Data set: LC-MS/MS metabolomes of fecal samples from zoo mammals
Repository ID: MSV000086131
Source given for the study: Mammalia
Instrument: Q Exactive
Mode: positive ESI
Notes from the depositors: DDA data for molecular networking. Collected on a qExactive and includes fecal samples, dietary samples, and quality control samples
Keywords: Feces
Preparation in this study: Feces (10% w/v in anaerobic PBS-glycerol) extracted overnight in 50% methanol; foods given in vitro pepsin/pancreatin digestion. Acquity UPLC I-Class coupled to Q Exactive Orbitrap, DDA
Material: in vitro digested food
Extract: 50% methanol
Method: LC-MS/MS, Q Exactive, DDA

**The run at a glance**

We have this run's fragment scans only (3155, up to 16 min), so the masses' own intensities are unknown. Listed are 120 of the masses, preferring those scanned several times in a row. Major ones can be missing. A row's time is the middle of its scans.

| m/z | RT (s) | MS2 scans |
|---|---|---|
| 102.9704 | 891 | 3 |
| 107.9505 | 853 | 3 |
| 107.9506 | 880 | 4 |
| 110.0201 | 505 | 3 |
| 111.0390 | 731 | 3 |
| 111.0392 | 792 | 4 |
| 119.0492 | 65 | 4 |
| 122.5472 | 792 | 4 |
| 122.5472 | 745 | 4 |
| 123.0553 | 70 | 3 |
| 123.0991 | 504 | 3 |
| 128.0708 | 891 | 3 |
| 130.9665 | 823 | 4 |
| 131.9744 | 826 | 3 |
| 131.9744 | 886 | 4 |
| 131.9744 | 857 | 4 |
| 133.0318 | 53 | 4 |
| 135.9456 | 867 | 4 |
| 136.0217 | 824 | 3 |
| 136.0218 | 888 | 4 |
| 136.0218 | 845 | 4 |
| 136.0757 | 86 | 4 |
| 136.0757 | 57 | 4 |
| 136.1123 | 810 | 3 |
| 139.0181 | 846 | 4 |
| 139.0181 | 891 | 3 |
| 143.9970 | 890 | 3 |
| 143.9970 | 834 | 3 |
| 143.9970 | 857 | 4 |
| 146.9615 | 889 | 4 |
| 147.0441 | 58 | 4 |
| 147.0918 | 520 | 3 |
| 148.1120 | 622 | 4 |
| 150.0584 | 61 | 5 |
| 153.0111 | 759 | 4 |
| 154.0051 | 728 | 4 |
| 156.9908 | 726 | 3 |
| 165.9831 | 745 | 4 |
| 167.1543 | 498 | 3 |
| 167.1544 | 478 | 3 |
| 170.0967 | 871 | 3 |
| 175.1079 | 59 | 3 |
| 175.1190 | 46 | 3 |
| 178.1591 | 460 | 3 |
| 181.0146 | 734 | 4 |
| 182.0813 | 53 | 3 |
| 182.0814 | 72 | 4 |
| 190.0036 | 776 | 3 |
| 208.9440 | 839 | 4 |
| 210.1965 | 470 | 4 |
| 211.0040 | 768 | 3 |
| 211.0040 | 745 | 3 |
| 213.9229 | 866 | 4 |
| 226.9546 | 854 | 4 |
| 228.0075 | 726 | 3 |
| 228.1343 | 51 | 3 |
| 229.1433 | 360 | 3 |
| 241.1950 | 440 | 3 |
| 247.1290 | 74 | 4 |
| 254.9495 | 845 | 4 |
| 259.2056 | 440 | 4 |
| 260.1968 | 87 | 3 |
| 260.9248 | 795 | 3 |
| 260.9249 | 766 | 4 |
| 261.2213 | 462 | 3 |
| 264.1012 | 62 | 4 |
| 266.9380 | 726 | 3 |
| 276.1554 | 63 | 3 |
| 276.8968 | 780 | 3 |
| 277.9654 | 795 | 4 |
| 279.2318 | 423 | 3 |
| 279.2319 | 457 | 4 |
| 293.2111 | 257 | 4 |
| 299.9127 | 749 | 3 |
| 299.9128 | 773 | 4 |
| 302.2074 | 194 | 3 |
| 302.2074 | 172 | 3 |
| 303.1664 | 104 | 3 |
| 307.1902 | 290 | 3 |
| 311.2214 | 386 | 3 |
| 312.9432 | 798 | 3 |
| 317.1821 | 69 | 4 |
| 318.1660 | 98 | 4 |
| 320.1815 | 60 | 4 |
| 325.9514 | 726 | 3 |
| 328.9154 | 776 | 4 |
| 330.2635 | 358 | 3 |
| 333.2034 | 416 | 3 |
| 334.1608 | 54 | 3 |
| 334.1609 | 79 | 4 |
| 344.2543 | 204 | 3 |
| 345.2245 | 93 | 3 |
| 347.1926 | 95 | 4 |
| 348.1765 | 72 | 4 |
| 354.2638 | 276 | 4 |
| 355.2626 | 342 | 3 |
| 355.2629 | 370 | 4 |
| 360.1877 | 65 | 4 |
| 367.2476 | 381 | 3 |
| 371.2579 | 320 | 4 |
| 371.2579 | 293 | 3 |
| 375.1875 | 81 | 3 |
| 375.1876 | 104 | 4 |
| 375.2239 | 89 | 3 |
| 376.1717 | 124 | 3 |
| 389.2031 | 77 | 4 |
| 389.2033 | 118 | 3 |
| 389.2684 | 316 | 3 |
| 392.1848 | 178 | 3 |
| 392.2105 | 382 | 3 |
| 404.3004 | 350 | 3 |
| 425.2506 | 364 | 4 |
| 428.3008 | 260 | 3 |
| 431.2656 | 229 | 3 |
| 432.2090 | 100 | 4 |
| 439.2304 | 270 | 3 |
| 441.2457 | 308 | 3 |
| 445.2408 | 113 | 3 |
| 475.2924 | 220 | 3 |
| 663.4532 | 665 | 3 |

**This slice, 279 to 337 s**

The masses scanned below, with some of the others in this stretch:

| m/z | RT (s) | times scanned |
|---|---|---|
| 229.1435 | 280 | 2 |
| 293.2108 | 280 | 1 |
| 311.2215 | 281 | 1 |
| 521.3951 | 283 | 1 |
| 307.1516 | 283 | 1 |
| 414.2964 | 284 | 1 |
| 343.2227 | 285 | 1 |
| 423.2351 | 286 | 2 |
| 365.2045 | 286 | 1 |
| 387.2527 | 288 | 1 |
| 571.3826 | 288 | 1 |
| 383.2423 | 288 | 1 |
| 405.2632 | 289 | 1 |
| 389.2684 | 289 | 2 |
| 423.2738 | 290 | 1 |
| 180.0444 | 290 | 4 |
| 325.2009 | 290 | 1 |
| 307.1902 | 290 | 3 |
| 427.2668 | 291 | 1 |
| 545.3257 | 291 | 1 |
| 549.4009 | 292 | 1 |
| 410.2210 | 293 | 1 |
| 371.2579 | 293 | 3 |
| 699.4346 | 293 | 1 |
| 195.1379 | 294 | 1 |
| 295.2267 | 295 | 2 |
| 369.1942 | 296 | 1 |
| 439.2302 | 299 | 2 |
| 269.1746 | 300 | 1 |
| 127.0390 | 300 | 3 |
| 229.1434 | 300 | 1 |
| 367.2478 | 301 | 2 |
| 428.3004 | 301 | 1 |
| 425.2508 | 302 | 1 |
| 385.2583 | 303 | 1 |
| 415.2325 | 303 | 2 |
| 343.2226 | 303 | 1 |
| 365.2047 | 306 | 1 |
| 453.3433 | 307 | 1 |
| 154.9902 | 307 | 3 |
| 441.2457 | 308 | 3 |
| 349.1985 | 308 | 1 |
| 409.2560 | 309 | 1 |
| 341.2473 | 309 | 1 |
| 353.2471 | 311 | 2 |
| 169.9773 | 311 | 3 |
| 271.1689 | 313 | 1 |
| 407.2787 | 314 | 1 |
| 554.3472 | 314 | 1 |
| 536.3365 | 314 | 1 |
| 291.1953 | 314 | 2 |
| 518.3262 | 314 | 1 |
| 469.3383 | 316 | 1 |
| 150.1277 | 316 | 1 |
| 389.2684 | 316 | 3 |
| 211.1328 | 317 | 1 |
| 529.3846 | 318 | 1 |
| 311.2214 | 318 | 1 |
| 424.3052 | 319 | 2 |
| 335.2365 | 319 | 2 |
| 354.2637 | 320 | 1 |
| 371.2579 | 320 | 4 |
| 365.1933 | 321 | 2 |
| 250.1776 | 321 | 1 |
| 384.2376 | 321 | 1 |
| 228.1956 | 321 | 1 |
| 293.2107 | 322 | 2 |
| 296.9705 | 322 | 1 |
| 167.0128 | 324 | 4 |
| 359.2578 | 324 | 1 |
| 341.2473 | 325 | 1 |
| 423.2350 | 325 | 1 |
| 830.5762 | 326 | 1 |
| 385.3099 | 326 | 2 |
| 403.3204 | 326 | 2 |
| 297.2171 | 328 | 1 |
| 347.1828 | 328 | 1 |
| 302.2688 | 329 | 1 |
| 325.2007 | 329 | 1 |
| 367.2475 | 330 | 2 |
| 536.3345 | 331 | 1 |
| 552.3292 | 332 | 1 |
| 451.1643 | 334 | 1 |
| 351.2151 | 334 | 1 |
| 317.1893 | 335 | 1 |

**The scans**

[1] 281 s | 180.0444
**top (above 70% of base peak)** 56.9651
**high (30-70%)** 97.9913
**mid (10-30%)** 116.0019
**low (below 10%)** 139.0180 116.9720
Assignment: Probably not a sample metabolite as such: calcium adduct ion, CaC6H10N3O+.

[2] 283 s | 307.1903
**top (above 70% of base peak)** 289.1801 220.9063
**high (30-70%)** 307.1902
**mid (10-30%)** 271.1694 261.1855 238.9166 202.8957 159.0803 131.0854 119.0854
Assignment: Composition C18H27O4+; not identified further.
Fragment ions:
  307.1902 C18H27O4+ (precursor)
  289.1801 C18H25O3+ (H2O lost)
  271.1694 C18H23O2+ (2 H2O lost)
  261.1855 C17H25O2+ (CH2O2 lost)
  159.0803 C11H11O+ (C7H16O3 lost)
  131.0854 C10H11+ (C8H16O4 lost)
  119.0854 C9H11+ (C9H16O4 lost)

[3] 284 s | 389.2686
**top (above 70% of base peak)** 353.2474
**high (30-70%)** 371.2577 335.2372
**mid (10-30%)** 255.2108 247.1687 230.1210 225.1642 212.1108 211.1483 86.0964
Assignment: Precursor ion composition C24H37O4+; no structure assigned.
Fragment ions:
  371.2577 C24H35O3+ (H2O lost)
  353.2474 C24H33O2+ (2 H2O lost)
  335.2372 C24H31O+ (3 H2O lost)
  255.2108 C19H27+ (C5H10O4 lost)
  247.1687 C16H23O2+ (C8H14O2 lost)
  225.1642 C17H21+ (C7H16O4 lost)
  211.1483 C16H19+ (C8H18O4 lost)

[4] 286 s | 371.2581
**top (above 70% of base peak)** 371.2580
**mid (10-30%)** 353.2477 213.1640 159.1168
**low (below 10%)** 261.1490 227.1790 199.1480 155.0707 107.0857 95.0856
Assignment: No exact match. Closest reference: 12-Ketolithocholic acid, CC(CCC(=O)O)C1CCC2C3CCC4CC(O)CCC4(C)C3CC(=O)C12C ([M+H-2H2O]+ 355.2632), shifted by +15.9949 (+O). Ion formula C24H35O3+. The formula is firmer than the structure.
Fragment ions:
  371.2580 C24H35O3+ (precursor)
  353.2477 C24H33O2+ (H2O lost)
  261.1490 C16H21O3+ (C8H14 lost)
  227.1790 C17H23+ (C7H12O3 lost)
  213.1640 C16H21+ (C8H14O3 lost)
  199.1480 C15H19+ (C9H16O3 lost)
  159.1168 C12H15+
  107.0857 C8H11+
  95.0856 C7H11+

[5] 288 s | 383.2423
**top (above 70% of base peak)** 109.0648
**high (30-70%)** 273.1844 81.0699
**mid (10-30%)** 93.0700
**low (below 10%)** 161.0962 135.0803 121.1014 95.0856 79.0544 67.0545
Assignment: Composition C21H35O6+; not identified further.
Fragment ions:
  273.1844 C18H25O2+
  161.0962 C11H13O+
  135.0803 C9H11O+
  121.1014 C9H13+
  109.0648 C7H9O+
  95.0856 C7H11+
  93.0700 C7H9+
  81.0699 C6H9+
  79.0544 C6H7+
  67.0545 C5H7+

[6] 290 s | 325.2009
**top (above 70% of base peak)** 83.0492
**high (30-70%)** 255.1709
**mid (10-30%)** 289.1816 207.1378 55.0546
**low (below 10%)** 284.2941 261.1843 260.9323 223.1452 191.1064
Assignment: Best ion formula, uncertain: C18H29O5+.
Fragment ions:
  261.1843 C17H25O2+ (CH2O2 + H2O lost)
  207.1378 C13H19O2+ (C5H10O3 lost)
  191.1064 C12H15O2+ (C6H14O3 lost)
  83.0492 C5H7O+
  55.0546 C4H7+

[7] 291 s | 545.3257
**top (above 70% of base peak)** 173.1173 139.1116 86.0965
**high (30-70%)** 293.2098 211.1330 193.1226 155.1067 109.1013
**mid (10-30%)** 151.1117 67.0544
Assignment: Best ion formula, uncertain: C27H49N2O7S+. This ion alone may not settle the call.
Fragment ions:
  211.1330 C12H19O3+
  193.1226 C12H17O2+
  173.1173 C9H17O3+
  155.1067 C9H15O2+
  151.1117 C10H15O+
  139.1116 C9H15O+
  109.1013 C8H13+
  86.0965 C5H12N+
  67.0544 C5H7+

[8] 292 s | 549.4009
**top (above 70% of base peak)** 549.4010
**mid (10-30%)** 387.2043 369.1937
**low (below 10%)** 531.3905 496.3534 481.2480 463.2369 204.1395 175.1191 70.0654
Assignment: Composition C30H53N4O5+; not identified further. A better scan would help confirm this.

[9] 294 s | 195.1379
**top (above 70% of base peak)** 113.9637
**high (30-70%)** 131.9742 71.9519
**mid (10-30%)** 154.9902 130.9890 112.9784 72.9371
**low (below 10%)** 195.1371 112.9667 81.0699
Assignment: Best ion formula, uncertain: C12H19O2+. Some main peaks are unassigned, so the spectrum may be mixed.

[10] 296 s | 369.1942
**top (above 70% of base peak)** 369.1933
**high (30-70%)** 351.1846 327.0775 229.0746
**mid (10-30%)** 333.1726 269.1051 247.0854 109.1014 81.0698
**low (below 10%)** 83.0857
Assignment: Best ion formula, uncertain: C20H25N4O3+.

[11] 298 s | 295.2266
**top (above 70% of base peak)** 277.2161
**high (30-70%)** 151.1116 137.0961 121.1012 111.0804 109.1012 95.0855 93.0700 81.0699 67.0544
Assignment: Composition C18H31O3+; not identified further.
Fragment ions:
  277.2161 C18H29O2+ (H2O lost)
  151.1116 C10H15O+ (C8H16O2 lost)
  137.0961 C9H13O+ (C9H18O2 lost)
  121.1012 C9H13+ (C9H18O3 lost)
  111.0804 C7H11O+ (C11H20O2 lost)
  109.1012 C8H13+ (C10H18O3 lost)
  95.0855 C7H11+
  93.0700 C7H9+
  81.0699 C6H9+
  67.0544 C5H7+

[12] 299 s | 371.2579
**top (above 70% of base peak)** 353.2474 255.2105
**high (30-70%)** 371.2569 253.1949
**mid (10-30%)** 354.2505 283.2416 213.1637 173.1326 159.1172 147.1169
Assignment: Composition C24H35O3+; not identified further. Likely class: Steroids and steroid derivatives.
Fragment ions:
  371.2569 C24H35O3+ (precursor)
  353.2474 C24H33O2+ (H2O lost)
  283.2416 C21H31+ (C3H4O3 lost)
  255.2105 C19H27+ (C5H8O3 lost)
  253.1949 C19H25+ (C5H10O3 lost)
  213.1637 C16H21+ (C8H14O3 lost)
  173.1326 C13H17+ (C11H18O3 lost)
  159.1172 C12H15+
  147.1169 C11H15+

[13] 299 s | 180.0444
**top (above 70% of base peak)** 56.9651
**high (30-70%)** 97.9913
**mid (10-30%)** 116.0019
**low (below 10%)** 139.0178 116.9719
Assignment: Probably not a sample metabolite as such: calcium adduct ion, CaC6H10N3O+.

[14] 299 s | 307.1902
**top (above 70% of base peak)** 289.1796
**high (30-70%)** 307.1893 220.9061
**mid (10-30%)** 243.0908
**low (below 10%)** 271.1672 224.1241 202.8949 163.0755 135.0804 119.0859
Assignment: Composition C18H27O4+; not identified further.
Fragment ions:
  307.1893 C18H27O4+ (precursor)
  289.1796 C18H25O3+ (H2O lost)
  163.0755 C10H11O2+ (C8H16O2 lost)
  135.0804 C9H11O+ (C9H16O3 lost)
  119.0859 C9H11+ (C9H16O4 lost)

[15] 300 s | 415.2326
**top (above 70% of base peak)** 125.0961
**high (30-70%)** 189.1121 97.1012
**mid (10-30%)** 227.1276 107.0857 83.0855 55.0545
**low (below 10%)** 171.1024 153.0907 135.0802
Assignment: Composition C21H35O8+; not identified further.
Fragment ions:
  227.1276 C12H19O4+ (C9H16O4 lost)
  189.1121 C9H17O4+
  171.1024 C9H15O3+
  153.0907 C9H13O2+
  135.0802 C9H11O+
  125.0961 C8H13O+
  107.0857 C8H11+
  97.1012 C7H13+
  83.0855 C6H11+
  55.0545 C4H7+

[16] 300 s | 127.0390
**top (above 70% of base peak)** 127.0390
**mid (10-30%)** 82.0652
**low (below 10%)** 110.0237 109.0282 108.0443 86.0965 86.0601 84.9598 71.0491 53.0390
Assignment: Composition C6H7O3+; not identified further.

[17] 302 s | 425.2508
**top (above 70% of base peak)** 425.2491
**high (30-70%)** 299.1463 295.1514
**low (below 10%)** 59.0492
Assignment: Best ion formula, uncertain: C21H38NaO7+.
Fragment ions:
  425.2491 C21H38NaO7+ (precursor)
  299.1463 C13H24NaO6+ (C8H14O lost)
  295.1514 C14H24NaO5+ (C7H14O2 lost)
  59.0492 C3H7O+

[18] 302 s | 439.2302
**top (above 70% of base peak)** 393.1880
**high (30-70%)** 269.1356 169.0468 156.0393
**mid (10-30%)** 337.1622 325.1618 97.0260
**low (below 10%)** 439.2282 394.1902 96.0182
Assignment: Likely formula C21H36O8 ([M+Na]+, ion C21H36NaO8+).
Fragment ions:
  439.2282 C21H36NaO8+ (precursor)
  393.1880 C19H30NaO7+ (C2H6O lost)
  337.1622 C16H26NaO6+ (C5H10O2 lost)
  325.1618 C15H26NaO6+ (C6H10O2 lost)
  269.1356 C12H22NaO5+ (C9H14O3 lost)
  169.0468 C6H10NaO4+
  97.0260 C3H6NaO2+

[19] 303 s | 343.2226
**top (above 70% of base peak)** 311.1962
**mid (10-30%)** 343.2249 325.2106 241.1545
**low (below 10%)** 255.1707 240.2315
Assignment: Best ion formula, uncertain: C17H31N2O5+.
Fragment ions:
  343.2249 C17H31N2O5+ (precursor)
  311.1962 C16H27N2O4+ (CH4O lost)
  255.1707 C13H23N2O3+ (C4H8O2 lost)
  241.1545 C12H21N2O3+ (C5H10O2 lost)
  240.2315 C15H30NO+ (C2HNO4 lost)

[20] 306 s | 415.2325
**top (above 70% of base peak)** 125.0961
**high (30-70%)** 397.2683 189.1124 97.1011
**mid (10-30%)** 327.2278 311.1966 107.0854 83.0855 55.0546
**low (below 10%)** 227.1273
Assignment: Composition C21H35O8+; not identified further. A better scan would help confirm this.
Fragment ions:
  227.1273 C12H19O4+ (C9H16O4 lost)
  189.1124 C9H17O4+
  125.0961 C8H13O+
  107.0854 C8H11+
  97.1011 C7H13+
  83.0855 C6H11+
  55.0546 C4H7+

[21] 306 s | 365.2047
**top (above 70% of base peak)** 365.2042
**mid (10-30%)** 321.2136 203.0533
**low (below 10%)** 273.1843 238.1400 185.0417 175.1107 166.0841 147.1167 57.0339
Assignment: Best ion formula, uncertain: C17H30N2NaO5+.

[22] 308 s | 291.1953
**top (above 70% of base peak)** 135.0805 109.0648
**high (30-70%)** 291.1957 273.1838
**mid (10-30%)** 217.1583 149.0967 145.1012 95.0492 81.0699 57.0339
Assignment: Composition C18H27O3+; not identified further.
Fragment ions:
  291.1957 C18H27O3+ (precursor)
  217.1583 C15H21O+ (C3H6O2 lost)
  149.0967 C10H13O+ (C8H14O2 lost)
  145.1012 C11H13+ (C7H14O3 lost)
  135.0805 C9H11O+ (C9H16O2 lost)
  109.0648 C7H9O+ (C11H18O2 lost)
  95.0492 C6H7O+ (C12H20O2 lost)
  81.0699 C6H9+
  57.0339 C3H5O+

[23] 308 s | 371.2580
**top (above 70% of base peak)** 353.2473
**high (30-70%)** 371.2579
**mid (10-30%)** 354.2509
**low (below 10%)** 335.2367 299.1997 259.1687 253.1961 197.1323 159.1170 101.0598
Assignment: Level 3: related to the [M+H-2H2O]+ ion of Cygnocholic acid, CC(CCC(=O)O)C1CC(O)C2C3C(O)CC4CC(O)CCC4(C)C3CCC12C, with -H2 (-2.0157 Da). Ion formula C24H35O3+. The link is tentative.
Fragment ions:
  371.2579 C24H35O3+ (precursor)
  353.2473 C24H33O2+ (H2O lost)
  335.2367 C24H31O+ (2 H2O lost)
  299.1997 C20H27O2+ (C4H8O lost)
  259.1687 C17H23O2+ (C7H12O lost)
  197.1323 C15H17+ (C9H18O3 lost)
  159.1170 C12H15+

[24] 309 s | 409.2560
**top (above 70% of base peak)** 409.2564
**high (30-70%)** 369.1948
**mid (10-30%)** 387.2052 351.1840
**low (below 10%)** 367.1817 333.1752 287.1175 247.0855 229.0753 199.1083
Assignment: Best ion formula, uncertain: C21H38NaO6+. This ion alone may not settle the call.

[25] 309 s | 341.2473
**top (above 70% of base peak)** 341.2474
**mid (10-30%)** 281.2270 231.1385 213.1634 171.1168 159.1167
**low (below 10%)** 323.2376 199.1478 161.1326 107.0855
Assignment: Likely formula C23H36O4 ([M+H-2H2O]+, ion C23H33O2+). Likely class: Steroids and steroid derivatives.
Chance of each structure for C23H36O4 [M+H-2H2O]+:
  CC(CC(=O)O)C1CCC2C3C=CC4CC(O)CCC4(C)C3CC(O)C12C (0.08)
  CC(CC(=O)O)C1C=CC2C3C(O)CC4CC(O)CCC4(C)C3CCC12C (in silico) (0.05)
  none of these (0.87)
Fragment ions:
  341.2474 C23H33O2+ (precursor)
  323.2376 C23H31O+ (H2O lost)
  281.2270 C21H29+ (C2H4O2 lost)
  231.1385 C15H19O2+ (C8H14 lost)
  213.1634 C16H21+ (C7H12O2 lost)
  199.1478 C15H19+ (C8H14O2 lost)
  171.1168 C13H15+ (C10H18O2 lost)
  161.1326 C12H17+ (C11H16O2 lost)
  159.1167 C12H15+ (C11H18O2 lost)
  107.0855 C8H11+

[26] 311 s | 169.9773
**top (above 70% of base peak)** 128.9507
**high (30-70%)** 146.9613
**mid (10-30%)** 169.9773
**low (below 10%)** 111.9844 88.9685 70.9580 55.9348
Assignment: Reads as inorganic or metal-containing ion.

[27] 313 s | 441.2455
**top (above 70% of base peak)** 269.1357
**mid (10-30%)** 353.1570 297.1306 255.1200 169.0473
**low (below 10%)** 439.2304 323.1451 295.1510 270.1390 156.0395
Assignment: Ranked ion formulas (unconfirmed): C21H38NaO8+, score 0.34. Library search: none.

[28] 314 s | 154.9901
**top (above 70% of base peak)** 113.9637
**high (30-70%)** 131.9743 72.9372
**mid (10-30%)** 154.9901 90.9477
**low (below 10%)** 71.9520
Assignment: Reads as inorganic or metal-containing ion.

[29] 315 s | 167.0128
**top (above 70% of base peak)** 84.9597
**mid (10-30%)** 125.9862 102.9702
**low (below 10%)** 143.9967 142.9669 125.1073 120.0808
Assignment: Reads as inorganic or metal-containing ion.

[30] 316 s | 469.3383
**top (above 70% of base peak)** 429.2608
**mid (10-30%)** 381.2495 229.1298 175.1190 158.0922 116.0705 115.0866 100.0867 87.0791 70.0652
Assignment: Best ion formula, uncertain: C24H45N4O5+.
Fragment ions:
  381.2495 C19H33N4O4+ (C5H12O lost)
  229.1298 C9H17N4O3+
  175.1190 C6H15N4O2+
  158.0922 C6H12N3O2+
  116.0705 C5H10NO2+
  115.0866 C5H11N2O+
  100.0867 C4H10N3+
  70.0652 C4H8N+

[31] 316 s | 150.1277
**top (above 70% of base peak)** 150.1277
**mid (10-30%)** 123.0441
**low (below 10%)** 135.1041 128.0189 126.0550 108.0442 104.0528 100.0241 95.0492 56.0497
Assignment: Best ion formula, uncertain: C10H16N+. The call may need more than this one scan.

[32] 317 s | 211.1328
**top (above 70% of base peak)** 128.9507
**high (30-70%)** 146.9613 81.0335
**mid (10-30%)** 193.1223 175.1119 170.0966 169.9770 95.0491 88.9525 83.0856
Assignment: Likely formula C12H18O3 ([M+H]+, ion C12H19O3+).
Chance of each structure for C12H18O3 [M+H]+:
  2-furan-octanoic acid, O=C(O)CCCCCCCc1ccco1 (0.29)
  none of these (0.71)
Fragment ions:
  193.1223 C12H17O2+ (H2O lost)
  175.1119 C12H15O+ (2 H2O lost)
  95.0491 C6H7O+ (C6H12O2 lost)
  83.0856 C6H11+ (C6H8O3 lost)
  81.0335 C5H5O+ (C7H14O2 lost)

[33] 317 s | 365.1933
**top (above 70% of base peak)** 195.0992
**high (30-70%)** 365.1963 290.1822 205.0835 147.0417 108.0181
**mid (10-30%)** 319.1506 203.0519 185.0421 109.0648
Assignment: Best ion formula, uncertain: C18H30NaO6+.
Chance of each structure for C18H30O6 [M+Na]+:
  COC1COC(=O)CCCC(C)C(OC)COC(=O)CC=CC1C (0.10)
  none of these (0.90)
Fragment ions:
  365.1963 C18H30NaO6+ (precursor)
  319.1506 C16H24NaO5+ (C2H6O lost)
  205.0835 C10H14NaO3+ (C8H16O3 lost)
  203.0519 C6H12NaO6+ (C12H18 lost)
  195.0992 C9H16NaO3+ (C9H14O3 lost)
  185.0421 C6H10NaO5+ (C12H20O lost)
  147.0417 C7H8NaO2+
  109.0648 C7H9O+

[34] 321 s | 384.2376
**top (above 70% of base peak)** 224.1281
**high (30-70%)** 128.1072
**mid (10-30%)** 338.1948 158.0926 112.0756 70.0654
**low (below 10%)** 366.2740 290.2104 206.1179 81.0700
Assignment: Best ion formula, uncertain: C20H34NO6+. This ion alone may not settle the call.
Fragment ions:
  224.1281 C12H18NO3+ (C8H16O3 lost)
  206.1179 C12H16NO2+ (C8H18O4 lost)
  81.0700 C6H9+

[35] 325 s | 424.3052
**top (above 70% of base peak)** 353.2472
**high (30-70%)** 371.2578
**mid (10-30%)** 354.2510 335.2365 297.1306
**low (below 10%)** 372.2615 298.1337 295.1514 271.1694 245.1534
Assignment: Likely 3-Dehydrocholic acid, CC(CCC(=O)O)C1CCC2C3C(O)CC4CC(=O)CCC4(C)C3CC(O)C12C or a close isomer (C24H38O5, [M+NH4]+). Likely class: Steroids and steroid derivatives. A better scan would help confirm this.
Chance of each structure for C24H38O5 [M+NH4]+:
  3-Dehydrocholic acid, CC(CCC(=O)O)C1CCC2C3C(O)CC4CC(=O)CCC4(C)C3CC(O)C12C (0.35)
  none of these (0.65)
Fragment ions:
  371.2578 C24H35O3+ (2 H2O + NH3 lost)
  353.2472 C24H33O2+
  335.2365 C24H31O+

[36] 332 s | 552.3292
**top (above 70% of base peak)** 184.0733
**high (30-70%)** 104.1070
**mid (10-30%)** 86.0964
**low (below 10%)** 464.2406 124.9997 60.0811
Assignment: Tentatively the lipid LPC 18:2;O2 (C26H50NO9P, [M+H]+).
Fragment ions:
  464.2406 C21H39NO8P+ (C5H12O lost)
  184.0733 C5H15NO4P+
  124.9997 C2H6O4P+
  104.1070 C5H14NO+
  86.0964 C5H12N+
  60.0811 C3H10N+

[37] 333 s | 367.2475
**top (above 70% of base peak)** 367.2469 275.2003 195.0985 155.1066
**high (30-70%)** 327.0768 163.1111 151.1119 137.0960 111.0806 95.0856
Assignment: Best ion formula, uncertain: C21H35O5+.
Fragment ions:
  367.2469 C21H35O5+ (precursor)
  275.2003 C18H27O2+ (C3H8O3 lost)
  163.1111 C11H15O+
  155.1066 C9H15O2+
  151.1119 C10H15O+
  137.0960 C9H13O+
  111.0806 C7H11O+
  95.0856 C7H11+

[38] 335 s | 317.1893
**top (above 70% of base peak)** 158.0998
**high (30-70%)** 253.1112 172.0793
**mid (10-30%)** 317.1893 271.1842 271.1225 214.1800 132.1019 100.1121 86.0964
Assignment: Likely formula C15H28N2O3S ([M+H]+, ion C15H29N2O3S+). Likely class: Carboxylic acids and derivatives.
Fragment ions:
  317.1893 C15H29N2O3S+ (precursor)
  271.1842 C14H27N2OS+ (CH2O2 lost)
  214.1800 C12H24NO2+ (C3H5NOS lost)
  172.0793 C8H14NOS+ (C7H15NO2 lost)
  158.0998 C8H16NS+ (C7H13NO3 lost)
  132.1019 C6H14NO2+ (C9H15NOS lost)
  100.1121 C6H14N+
  86.0964 C5H12N+

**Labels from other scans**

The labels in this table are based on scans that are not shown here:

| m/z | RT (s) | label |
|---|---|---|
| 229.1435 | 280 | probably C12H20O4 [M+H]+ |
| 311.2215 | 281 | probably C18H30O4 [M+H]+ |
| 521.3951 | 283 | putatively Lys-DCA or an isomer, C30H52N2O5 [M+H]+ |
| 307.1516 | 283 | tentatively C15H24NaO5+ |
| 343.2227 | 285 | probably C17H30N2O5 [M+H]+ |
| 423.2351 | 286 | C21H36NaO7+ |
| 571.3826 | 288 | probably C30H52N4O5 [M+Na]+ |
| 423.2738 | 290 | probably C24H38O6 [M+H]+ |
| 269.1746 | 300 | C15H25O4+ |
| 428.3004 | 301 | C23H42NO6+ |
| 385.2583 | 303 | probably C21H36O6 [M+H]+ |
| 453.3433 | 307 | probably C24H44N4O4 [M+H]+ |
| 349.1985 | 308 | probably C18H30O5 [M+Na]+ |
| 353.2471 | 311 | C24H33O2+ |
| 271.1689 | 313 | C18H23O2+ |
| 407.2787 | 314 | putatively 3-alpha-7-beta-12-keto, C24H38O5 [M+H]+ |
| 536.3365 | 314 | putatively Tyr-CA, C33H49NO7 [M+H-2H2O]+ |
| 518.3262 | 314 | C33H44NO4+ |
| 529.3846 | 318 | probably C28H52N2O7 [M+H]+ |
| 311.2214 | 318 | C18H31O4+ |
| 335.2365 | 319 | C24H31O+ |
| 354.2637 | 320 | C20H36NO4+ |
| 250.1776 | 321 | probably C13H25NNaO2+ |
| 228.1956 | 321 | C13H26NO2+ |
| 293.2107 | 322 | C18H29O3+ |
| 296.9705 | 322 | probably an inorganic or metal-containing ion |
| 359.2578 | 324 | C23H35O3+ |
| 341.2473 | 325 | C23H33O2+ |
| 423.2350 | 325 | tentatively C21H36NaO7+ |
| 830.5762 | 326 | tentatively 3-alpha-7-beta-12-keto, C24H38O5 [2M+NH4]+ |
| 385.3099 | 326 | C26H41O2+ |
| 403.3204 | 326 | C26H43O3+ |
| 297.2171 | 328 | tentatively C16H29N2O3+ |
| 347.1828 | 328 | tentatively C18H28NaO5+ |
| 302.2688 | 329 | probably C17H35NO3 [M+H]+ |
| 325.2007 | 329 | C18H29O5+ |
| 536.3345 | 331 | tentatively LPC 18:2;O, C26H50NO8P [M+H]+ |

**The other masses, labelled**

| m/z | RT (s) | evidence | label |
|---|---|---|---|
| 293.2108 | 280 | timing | probably [M+H-H2O]+ of the molecule that gives 311.2215 (C18H30O4) |
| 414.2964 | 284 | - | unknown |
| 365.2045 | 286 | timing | probably [M+Na]+ of the molecule that gives 343.2227 (C17H30N2O5) |
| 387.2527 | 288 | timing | probably [M+H-2H2O]+ of the molecule that gives 423.2738 (C24H38O6) |
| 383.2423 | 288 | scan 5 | C21H35O6+ |
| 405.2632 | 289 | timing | probably [M+H-H2O]+ of the molecule that gives 423.2738 (C24H38O6) |
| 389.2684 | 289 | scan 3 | C24H37O4+ |
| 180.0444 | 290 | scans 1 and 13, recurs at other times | probably a calcium adduct ion (perhaps background, or a peak's tail) |
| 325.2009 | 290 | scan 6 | tentatively C18H29O5+ |
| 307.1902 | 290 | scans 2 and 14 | C18H27O4+ |
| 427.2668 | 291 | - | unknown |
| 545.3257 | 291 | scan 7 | tentatively C27H49N2O7S+ |
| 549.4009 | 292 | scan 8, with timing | probably [M+H]+ of the molecule that gives 571.3826 (C30H52N4O5) |
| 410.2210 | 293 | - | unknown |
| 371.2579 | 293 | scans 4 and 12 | C24H35O3+ |
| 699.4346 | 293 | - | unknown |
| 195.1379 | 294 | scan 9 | tentatively C12H19O2+ (the spectrum may be mixed) |
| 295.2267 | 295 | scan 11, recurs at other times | C18H31O3+ (perhaps background, or a peak's tail) |
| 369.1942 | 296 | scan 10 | tentatively C20H25N4O3+ |
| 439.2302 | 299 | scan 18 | probably C21H36O8 [M+Na]+ |
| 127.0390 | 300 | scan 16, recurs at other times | probably C6H7O3+ (perhaps background, or a peak's tail) |
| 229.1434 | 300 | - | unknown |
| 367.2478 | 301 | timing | probably [M+H-H2O]+ of the molecule that gives 385.2583 (C21H36O6) |
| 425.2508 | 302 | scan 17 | tentatively C21H38NaO7+ |
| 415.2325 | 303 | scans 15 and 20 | C21H35O8+ |
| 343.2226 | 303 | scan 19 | tentatively C17H31N2O5+ |
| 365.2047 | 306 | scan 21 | tentatively C17H30N2NaO5+ |
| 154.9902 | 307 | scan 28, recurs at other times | probably an inorganic or metal-containing ion (perhaps background, or a peak's tail) |
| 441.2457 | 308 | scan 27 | unknown |
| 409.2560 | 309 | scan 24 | tentatively C21H38NaO6+ |
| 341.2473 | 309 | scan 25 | probably C23H36O4 [M+H-2H2O]+ |
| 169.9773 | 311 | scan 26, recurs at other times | probably an inorganic or metal-containing ion (perhaps background, or a peak's tail) |
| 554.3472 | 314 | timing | probably [M+H-H2O]+ of the molecule that gives 536.3365 (putatively Tyr-CA) |
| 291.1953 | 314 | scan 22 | C18H27O3+ |
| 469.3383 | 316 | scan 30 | tentatively C24H45N4O5+ |
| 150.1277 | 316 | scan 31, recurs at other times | tentatively C10H16N+ (perhaps background, or a peak's tail) |
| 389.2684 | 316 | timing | probably [M+H-H2O]+ of the molecule that gives 424.3052 (likely 3-Dehydrocholic acid or an isomer) |
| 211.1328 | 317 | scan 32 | probably C12H18O3 [M+H]+ |
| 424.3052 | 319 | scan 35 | likely 3-Dehydrocholic acid or an isomer, C24H38O5 [M+NH4]+ |
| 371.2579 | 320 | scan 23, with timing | probably [M+H-2H2O]+ of the molecule that gives 424.3052 (likely 3-Dehydrocholic acid or an isomer) |
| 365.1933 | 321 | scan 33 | tentatively C18H30NaO6+ |
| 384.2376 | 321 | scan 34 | tentatively C20H34NO6+ |
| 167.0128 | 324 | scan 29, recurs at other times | probably an inorganic or metal-containing ion (perhaps background, or a peak's tail) |
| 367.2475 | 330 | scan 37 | tentatively C21H35O5+ |
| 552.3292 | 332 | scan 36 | tentatively LPC 18:2;O2, C26H50NO9P [M+H]+ |
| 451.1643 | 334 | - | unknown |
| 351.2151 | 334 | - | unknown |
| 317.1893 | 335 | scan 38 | probably C15H28N2O3S [M+H]+ |

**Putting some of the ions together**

- At 281 s, 2 masses probably come from one molecule, C18H30O4: 311.2215 [M+H]+ and 293.2108 [M+H-H2O]+.
- At 285 s, 2 masses probably come from one molecule, C17H30N2O5: 343.2227 [M+H]+ and 365.2045 [M+Na]+.
- At 288 s, 2 masses probably come from one molecule, C30H52N4O5: 571.3826 [M+Na]+ and 549.4009 [M+H]+.
- At 290 s, 3 masses probably come from one molecule, C24H38O6: 423.2738 [M+H]+, 405.2632 [M+H-H2O]+ and 387.2527 [M+H-2H2O]+.
- At 303 s, 2 masses probably come from one molecule, C21H36O6: 385.2583 [M+H]+ and 367.2478 [M+H-H2O]+.
- At 314 s, 2 masses probably come from one molecule, putatively Tyr-CA (C33H49NO7): 536.3365 [M+H-2H2O]+ and 554.3472 [M+H-H2O]+.
- At 319 s, 3 masses probably come from one molecule, likely 3-Dehydrocholic acid or an isomer (C24H38O5): 424.3052 [M+NH4]+, 389.2684 [M+H-H2O]+ and 371.2579 [M+H-2H2O]+.